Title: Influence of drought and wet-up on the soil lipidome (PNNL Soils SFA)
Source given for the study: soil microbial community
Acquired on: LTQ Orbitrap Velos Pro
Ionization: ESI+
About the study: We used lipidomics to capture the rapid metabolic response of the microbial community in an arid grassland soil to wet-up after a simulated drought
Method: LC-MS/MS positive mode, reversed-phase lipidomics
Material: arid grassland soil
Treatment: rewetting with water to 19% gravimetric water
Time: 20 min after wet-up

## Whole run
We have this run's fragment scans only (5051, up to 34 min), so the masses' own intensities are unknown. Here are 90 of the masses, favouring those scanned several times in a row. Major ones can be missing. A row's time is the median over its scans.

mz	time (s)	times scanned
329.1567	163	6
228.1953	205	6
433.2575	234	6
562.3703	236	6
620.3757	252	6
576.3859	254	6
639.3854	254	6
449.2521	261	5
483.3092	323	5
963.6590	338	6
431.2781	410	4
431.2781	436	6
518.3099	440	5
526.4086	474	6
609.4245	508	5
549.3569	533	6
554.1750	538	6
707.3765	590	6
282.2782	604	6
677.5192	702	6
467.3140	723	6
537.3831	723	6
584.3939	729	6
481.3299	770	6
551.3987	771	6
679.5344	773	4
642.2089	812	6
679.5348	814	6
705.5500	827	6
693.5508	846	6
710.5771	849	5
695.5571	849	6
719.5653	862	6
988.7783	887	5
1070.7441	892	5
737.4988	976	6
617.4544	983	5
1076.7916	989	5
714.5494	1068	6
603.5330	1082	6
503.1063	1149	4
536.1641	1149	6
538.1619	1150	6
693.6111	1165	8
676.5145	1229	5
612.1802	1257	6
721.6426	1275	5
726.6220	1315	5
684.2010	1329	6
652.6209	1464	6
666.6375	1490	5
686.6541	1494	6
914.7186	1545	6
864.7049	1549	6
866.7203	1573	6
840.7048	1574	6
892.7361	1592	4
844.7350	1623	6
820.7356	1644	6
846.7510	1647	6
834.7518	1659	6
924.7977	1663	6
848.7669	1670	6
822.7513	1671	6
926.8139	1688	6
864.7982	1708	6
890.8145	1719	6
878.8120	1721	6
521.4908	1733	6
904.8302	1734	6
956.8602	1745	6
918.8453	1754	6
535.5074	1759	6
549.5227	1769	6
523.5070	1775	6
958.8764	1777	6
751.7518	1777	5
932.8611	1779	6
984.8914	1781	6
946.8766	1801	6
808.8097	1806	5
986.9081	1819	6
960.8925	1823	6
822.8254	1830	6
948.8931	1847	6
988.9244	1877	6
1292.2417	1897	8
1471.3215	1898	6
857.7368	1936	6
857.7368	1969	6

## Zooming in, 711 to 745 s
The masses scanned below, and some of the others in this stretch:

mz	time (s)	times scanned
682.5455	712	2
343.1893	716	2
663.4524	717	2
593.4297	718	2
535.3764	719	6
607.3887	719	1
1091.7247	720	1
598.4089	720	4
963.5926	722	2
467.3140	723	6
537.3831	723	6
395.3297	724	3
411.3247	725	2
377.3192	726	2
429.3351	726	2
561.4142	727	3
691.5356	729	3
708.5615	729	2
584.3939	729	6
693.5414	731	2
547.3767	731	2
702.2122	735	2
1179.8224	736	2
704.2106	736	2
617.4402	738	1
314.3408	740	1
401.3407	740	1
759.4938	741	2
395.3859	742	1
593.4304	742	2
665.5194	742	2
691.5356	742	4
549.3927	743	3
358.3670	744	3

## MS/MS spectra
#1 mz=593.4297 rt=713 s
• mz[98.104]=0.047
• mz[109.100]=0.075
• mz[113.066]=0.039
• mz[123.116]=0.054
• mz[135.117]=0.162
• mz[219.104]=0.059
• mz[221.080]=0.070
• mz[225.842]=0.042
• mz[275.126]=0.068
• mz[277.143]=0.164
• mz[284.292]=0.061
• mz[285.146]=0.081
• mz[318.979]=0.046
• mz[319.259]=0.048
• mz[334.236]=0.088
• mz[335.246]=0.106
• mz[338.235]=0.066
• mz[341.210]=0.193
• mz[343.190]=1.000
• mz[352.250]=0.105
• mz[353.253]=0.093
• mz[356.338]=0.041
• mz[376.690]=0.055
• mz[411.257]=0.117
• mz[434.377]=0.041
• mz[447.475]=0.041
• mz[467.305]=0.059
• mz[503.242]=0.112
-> Small ions: 135.117 C10H15+, 123.116 C9H15+, 109.100 C8H13+. Formula: undetermined. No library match.

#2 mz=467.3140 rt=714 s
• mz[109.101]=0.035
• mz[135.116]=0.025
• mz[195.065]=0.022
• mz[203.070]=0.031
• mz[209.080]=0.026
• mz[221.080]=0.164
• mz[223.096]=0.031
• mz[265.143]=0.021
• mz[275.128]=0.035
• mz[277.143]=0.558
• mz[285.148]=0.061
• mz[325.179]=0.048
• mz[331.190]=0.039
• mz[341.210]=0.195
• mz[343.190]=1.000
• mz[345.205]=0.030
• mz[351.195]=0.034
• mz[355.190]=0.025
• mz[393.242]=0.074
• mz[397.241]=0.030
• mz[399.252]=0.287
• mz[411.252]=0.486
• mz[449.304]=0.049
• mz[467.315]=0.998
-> Ion formula probably C30H43O4+.
Peaks: 467.315 = precursor; 449.304 = C30H41O3+ loss of H2O; 411.252 = C26H35O4+ loss of C4H8; 399.252 = C25H35O4+ loss of C5H8; 393.242 = C26H33O3+ loss of C4H10O; 343.190 = C21H27O4+; 341.210 = C22H29O3+; 325.179 = C21H25O3+; 285.148 = C18H21O3+; 277.143 = C16H21O4+; 221.080 = C12H13O4+
Chance of each structure: C=C(C)C1CCC(C)(O)C(C2=C(O)C(CC=C(C)C)(CC=C(C)C)C(=O)C(C(=O)C(C)C)=C2O)C1 as [M+H-H2O]+: 0.27; CC(C)=CCC1CC2(C)C(=O)C(C(=O)C(C)C)(C(=O)C3=C2OC(C)(C)C=C3)C1(C)CC=C(C)C as [M+H]+: 0.07; CC(C)=CCC1(CC=C(C)C)C(=O)C(C(=O)C(C)C)=C(O)C2=C1OC(C)(C)C1CCC(C)(O)C1C2 as [M+H-H2O]+: 0.05; none of these: 0.61

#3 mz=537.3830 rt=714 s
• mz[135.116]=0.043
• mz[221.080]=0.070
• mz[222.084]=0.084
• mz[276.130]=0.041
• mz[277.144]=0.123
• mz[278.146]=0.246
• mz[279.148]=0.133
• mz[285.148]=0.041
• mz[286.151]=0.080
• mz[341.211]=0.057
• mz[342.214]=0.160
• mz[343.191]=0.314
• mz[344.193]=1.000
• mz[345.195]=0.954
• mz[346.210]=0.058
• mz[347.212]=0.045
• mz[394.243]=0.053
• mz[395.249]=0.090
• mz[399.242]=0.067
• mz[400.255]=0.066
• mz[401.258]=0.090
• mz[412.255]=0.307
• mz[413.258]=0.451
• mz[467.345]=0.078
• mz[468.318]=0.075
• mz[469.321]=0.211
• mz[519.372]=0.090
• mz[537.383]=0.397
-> Ion formula probably C35H51O4+. What was isolated is the M+2 isotope of that ion.

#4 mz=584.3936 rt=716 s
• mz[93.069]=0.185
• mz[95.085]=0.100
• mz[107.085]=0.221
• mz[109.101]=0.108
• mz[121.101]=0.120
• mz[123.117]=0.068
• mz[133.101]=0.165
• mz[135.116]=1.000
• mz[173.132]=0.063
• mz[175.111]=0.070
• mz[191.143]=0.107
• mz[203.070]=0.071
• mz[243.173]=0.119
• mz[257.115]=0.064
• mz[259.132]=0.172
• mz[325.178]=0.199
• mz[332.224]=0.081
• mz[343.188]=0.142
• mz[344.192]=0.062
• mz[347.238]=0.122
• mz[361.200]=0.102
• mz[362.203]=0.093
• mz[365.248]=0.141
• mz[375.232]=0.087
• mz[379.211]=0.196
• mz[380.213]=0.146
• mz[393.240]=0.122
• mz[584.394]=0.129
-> Small ions: 173.132 C13H17+, 135.116 C10H15+, 133.101 C10H13+, 123.117 C9H15+, 121.101 C9H13+, 109.101 C8H13+, 107.085 C8H11+, 95.085 C7H11+, 93.069 C7H9+. Formula: undetermined. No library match.

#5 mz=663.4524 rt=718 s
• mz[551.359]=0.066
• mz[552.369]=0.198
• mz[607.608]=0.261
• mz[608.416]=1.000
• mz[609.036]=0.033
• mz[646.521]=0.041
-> Composition C42H64O4P+; not identified further. This scan alone may not settle the call.

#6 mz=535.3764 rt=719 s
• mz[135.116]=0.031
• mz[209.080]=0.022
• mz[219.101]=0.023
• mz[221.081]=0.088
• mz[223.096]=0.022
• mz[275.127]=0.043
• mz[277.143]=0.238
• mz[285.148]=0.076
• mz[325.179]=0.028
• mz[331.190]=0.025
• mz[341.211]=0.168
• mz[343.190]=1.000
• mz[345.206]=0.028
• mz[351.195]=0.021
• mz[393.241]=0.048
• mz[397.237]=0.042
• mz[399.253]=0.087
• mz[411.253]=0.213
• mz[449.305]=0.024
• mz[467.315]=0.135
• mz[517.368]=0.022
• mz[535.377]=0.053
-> Ion formula probably C35H51O4+.
Peaks: 535.377 = precursor; 467.315 = C30H43O4+ loss of C5H8; 411.253 = C26H35O4+; 399.253 = C25H35O4+; 397.237 = C25H33O4+; 393.241 = C26H33O3+; 343.190 = C21H27O4+; 341.211 = C22H29O3+; 285.148 = C18H21O3+; 277.143 = C16H21O4+; 275.127 = C16H19O4+; 221.081 = C12H13O4+

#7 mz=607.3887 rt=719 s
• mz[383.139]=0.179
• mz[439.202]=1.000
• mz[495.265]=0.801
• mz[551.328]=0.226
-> Ion C38H56O4P+, likely [M+H]+ of C38H55O4P; structure open. Likely class: Organic phosphoric acids and derivatives.
Peaks: 551.328 = C34H48O4P+ loss of C4H8; 495.265 = C30H40O4P+; 439.202 = C26H32O4P+; 383.139 = C22H24O4P+
Chance of each structure for C38H55O4P [M+H]+: CC(C)(C)c1ccc(OP(=O)(Oc2ccc(C(C)(C)C)cc2C(C)(C)C)Oc2ccc(C(C)(C)C)cc2C(C)(C)C)cc1 (in silico): 0.16; (2-tert-butylphenyl) bis(2,4-ditert-butylphenyl) phosphate, CC(C)(C)c1ccc(OP(=O)(Oc2ccccc2C(C)(C)C)Oc2ccc(C(C)(C)C)cc2C(C)(C)C)c(C(C)(C)C)c1: 0.04; none of these: 0.80

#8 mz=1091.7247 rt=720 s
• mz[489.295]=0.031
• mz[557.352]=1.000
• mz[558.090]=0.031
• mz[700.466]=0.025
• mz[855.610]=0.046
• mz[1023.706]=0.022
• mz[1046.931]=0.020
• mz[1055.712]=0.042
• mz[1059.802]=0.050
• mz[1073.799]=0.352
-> Ion formula probably C70H100NaO8+. Another ion of the same compound would help confirm this.

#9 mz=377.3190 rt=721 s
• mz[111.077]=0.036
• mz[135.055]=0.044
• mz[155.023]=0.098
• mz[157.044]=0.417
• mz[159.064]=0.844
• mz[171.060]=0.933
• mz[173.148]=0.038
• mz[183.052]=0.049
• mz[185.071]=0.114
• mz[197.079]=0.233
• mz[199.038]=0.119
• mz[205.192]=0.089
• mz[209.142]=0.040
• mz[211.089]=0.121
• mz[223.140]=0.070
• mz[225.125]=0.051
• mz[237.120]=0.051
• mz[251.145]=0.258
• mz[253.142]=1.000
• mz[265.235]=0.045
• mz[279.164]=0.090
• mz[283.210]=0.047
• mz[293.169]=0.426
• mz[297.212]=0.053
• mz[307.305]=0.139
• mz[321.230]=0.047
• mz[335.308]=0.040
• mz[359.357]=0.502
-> Ion formula probably C28H41+. This scan alone may not settle the call. Some main peaks are unassigned, so the spectrum may be mixed.

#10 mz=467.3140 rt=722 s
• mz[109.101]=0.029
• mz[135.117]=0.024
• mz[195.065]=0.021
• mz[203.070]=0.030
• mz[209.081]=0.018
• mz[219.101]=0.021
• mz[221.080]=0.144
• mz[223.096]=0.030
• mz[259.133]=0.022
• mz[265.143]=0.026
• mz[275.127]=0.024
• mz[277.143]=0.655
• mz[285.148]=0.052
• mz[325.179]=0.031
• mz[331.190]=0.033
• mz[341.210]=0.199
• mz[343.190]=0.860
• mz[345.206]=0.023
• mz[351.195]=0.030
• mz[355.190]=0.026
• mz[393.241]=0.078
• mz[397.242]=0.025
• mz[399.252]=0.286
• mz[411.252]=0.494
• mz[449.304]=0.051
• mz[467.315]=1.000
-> Ion formula probably C30H43O4+. May be an in-source fragment.
Peaks: 467.315 = precursor; 449.304 = C30H41O3+ loss of H2O; 411.252 = C26H35O4+ loss of C4H8; 399.252 = C25H35O4+ loss of C5H8; 393.241 = C26H33O3+ loss of C4H10O; 343.190 = C21H27O4+; 341.210 = C22H29O3+; 285.148 = C18H21O3+; 277.143 = C16H21O4+; 221.080 = C12H13O4+

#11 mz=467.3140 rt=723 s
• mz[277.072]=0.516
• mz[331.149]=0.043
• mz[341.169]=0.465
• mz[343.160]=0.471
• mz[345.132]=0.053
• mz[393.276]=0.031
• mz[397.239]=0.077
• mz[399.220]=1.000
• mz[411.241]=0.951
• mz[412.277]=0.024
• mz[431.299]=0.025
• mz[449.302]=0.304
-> Ion formula probably C30H43O4+. This scan alone may not settle the call. Some main peaks are unassigned, so the spectrum may be mixed.

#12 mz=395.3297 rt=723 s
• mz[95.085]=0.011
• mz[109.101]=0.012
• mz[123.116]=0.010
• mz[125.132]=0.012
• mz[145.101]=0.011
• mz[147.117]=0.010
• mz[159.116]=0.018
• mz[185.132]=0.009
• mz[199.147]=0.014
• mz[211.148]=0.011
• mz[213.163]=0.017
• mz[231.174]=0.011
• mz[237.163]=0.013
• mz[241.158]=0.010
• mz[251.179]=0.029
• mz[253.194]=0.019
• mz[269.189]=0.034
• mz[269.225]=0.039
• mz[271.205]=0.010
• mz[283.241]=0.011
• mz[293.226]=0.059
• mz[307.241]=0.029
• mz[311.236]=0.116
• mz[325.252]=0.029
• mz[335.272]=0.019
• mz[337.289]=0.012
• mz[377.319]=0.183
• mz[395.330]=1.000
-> Composition C28H43O+; not identified further. Likely class: Steroids and steroid derivatives.
Peaks: 395.330 = precursor; 377.319 = C28H41+ loss of H2O; 337.289 = C25H37+ loss of C3H6O; 335.272 = C25H35+ loss of C3H8O; 325.252 = C23H33O+ loss of C5H10; 311.236 = C22H31O+ loss of C6H12; 307.241 = C23H31+ loss of C5H12O; 293.226 = C22H29+; 283.241 = C21H31+; 271.205 = C19H27O+; 269.225 = C20H29+; 269.189 = C19H25O+; 253.194 = C19H25+; 251.179 = C19H23+; 241.158 = C17H21O+; 237.163 = C18H21+; 231.174 = C16H23O+; 213.163 = C16H21+; 211.148 = C16H19+; 199.147 = C15H19+; 185.132 = C14H17+; 159.116 = C12H15+; 147.117 = C11H15+; 145.101 = C11H13+; 125.132 = C9H17+; 123.116 = C9H15+; 109.101 = C8H13+; 95.085 = C7H11+

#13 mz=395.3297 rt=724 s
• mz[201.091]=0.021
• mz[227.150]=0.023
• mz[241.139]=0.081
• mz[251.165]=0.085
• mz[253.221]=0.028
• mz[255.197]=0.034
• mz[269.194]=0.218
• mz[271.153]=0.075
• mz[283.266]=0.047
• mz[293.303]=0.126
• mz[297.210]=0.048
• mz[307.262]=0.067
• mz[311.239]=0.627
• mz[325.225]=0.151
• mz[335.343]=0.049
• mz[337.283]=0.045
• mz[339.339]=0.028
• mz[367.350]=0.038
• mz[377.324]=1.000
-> Composition C28H43O+; not identified further. This scan alone may not settle the call.

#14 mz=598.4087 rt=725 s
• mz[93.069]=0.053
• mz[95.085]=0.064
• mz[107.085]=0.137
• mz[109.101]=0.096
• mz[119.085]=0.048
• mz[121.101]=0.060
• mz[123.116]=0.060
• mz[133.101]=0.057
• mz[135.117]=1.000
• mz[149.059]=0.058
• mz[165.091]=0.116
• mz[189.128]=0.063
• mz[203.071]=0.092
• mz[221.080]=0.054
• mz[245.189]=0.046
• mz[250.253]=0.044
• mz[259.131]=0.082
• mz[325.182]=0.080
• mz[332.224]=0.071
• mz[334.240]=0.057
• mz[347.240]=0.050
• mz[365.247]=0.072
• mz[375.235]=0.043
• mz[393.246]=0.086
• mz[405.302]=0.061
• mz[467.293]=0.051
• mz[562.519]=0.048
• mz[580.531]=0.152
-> Small ions: 135.117 C10H15+, 133.101 C10H13+, 123.116 C9H15+, 121.101 C9H13+, 109.101 C8H13+, 107.085 C8H11+, 95.085 C7H11+, 93.069 C7H9+. Formula: undetermined. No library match.

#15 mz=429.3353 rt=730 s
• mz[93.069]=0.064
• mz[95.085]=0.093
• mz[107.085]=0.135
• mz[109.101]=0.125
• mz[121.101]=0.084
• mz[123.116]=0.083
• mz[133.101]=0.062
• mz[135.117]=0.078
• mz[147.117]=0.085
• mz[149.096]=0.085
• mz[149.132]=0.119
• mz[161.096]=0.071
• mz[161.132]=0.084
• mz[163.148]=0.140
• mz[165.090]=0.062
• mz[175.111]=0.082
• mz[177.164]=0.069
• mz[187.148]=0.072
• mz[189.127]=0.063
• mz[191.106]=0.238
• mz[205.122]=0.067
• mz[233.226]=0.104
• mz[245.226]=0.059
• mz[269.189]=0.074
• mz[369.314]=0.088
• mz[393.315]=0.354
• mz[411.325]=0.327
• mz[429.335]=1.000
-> Composition C28H45O3+; not identified further.
Peaks: 429.335 = precursor; 411.325 = C28H43O2+ loss of H2O; 393.315 = C28H41O+ loss of 2 H2O; 369.314 = C26H41O+ loss of C2H4O2; 269.189 = C19H25O+; 245.226 = C18H29+; 233.226 = C17H29+; 205.122 = C13H17O2+; 191.106 = C12H15O2+; 189.127 = C13H17O+; 187.148 = C14H19+; 177.164 = C13H21+; 175.111 = C12H15O+; 165.090 = C10H13O2+; 163.148 = C12H19+; 161.132 = C12H17+; 161.096 = C11H13O+; 149.132 = C11H17+; 149.096 = C10H13O+; 147.117 = C11H15+; 135.117 = C10H15+; 133.101 = C10H13+; 123.116 = C9H15+; 121.101 = C9H13+; 109.101 = C8H13+; 107.085 = C8H11+; 95.085 = C7H11+; 93.069 = C7H9+

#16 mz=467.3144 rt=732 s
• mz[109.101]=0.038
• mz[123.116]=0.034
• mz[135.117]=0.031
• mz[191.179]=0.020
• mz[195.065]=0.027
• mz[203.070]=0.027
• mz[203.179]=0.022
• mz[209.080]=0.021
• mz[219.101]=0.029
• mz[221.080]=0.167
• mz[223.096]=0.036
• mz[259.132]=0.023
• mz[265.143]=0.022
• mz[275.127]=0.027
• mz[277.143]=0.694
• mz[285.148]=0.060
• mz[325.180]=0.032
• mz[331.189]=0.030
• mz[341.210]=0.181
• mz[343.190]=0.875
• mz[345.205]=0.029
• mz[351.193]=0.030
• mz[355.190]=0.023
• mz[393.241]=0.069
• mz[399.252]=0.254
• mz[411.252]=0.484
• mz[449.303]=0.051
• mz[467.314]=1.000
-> Ion formula probably C30H43O4+.
Peaks: 467.314 = precursor; 449.303 = C30H41O3+ loss of H2O; 411.252 = C26H35O4+ loss of C4H8; 399.252 = C25H35O4+ loss of C5H8; 393.241 = C26H33O3+ loss of C4H10O; 343.190 = C21H27O4+; 341.210 = C22H29O3+; 285.148 = C18H21O3+; 277.143 = C16H21O4+; 223.096 = C12H15O4+; 221.080 = C12H13O4+; 109.101 = C8H13+
Chance of each structure: C=C(C)C1CCC(C)(O)C(C2=C(O)C(CC=C(C)C)(CC=C(C)C)C(=O)C(C(=O)C(C)C)=C2O)C1 as [M+H-H2O]+: 0.27; CC(C)=CCC1CC2(C)C(=O)C(C(=O)C(C)C)(C(=O)C3=C2OC(C)(C)C=C3)C1(C)CC=C(C)C as [M+H]+: 0.07; CC(C)=CCC1(CC=C(C)C)C(=O)C(C(=O)C(C)C)=C(O)C2=C1OC(C)(C)C1CCC(C)(O)C1C2 as [M+H-H2O]+: 0.05; none of these: 0.61

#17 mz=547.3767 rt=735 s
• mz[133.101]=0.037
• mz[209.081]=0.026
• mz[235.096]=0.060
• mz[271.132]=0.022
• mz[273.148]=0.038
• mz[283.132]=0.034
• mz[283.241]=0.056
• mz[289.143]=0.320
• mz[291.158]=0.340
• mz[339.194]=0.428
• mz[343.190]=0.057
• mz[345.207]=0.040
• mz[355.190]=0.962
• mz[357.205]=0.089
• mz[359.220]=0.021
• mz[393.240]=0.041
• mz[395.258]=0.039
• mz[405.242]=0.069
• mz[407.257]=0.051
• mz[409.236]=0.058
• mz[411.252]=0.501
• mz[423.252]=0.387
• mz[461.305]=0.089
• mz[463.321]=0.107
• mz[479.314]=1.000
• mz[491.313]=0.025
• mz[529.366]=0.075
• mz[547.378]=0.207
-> Ion formula probably C36H51O4+. Another ion of the same compound would help confirm this.
Peaks: 547.378 = precursor; 529.366 = C36H49O3+ loss of H2O; 479.314 = C31H43O4+ loss of C5H8; 463.321 = C31H43O3+ loss of C5H8O; 461.305 = C31H41O3+ loss of C5H10O; 423.252 = C27H35O4+; 411.252 = C26H35O4+; 409.236 = C26H33O4+; 407.257 = C27H35O3+; 405.242 = C27H33O3+; 393.240 = C26H33O3+; 357.205 = C22H29O4+; 355.190 = C22H27O4+; 343.190 = C21H27O4+; 339.194 = C22H27O3+; 291.158 = C17H23O4+; 289.143 = C17H21O4+; 283.241 = C21H31+; 235.096 = C13H15O4+

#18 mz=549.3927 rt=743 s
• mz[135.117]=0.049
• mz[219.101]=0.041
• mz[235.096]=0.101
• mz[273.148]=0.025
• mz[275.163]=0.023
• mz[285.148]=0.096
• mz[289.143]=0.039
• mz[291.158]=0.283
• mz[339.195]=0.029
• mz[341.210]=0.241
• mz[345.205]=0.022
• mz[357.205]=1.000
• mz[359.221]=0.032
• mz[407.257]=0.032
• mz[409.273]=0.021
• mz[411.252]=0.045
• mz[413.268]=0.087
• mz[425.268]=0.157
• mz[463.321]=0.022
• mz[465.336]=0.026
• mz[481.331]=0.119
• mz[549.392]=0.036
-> Ion formula probably C36H53O4+.
Peaks: 549.392 = precursor; 481.331 = C31H45O4+ loss of C5H8; 425.268 = C27H37O4+; 413.268 = C26H37O4+; 411.252 = C26H35O4+; 357.205 = C22H29O4+; 341.210 = C22H29O3+; 291.158 = C17H23O4+; 285.148 = C18H21O3+; 235.096 = C13H15O4+; 219.101 = C13H15O3+; 135.117 = C10H15+

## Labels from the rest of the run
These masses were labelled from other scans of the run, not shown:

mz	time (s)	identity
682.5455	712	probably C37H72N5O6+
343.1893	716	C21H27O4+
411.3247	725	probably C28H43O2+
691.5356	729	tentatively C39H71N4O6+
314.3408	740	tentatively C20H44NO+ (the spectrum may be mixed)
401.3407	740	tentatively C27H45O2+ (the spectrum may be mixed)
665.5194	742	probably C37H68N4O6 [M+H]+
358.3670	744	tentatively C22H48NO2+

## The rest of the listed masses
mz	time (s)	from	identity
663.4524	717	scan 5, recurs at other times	probably C42H64O4P+ (perhaps background, or a peak's tail)
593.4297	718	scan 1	unlabelled
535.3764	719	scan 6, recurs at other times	tentatively C35H51O4+ (perhaps background, or a peak's tail)
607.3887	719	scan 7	probably C38H55O4P [M+H]+
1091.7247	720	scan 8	tentatively C70H100NaO8+
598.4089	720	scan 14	unlabelled
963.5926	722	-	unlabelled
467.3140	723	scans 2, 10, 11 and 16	tentatively C30H43O4+
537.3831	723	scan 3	perhaps an isotope peak of C35H51O4+
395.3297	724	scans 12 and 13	C28H43O+
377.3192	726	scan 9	tentatively C28H41+ (the spectrum may be mixed)
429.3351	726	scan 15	C28H45O3+
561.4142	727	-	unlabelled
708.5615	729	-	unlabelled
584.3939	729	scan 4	unlabelled
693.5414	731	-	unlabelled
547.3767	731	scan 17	tentatively C36H51O4+
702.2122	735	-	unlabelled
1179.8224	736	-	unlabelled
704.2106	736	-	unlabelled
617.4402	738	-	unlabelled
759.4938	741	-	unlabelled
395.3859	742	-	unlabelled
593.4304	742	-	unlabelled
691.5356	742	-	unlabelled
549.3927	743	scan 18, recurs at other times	tentatively C36H53O4+ (perhaps background, or a peak's tail)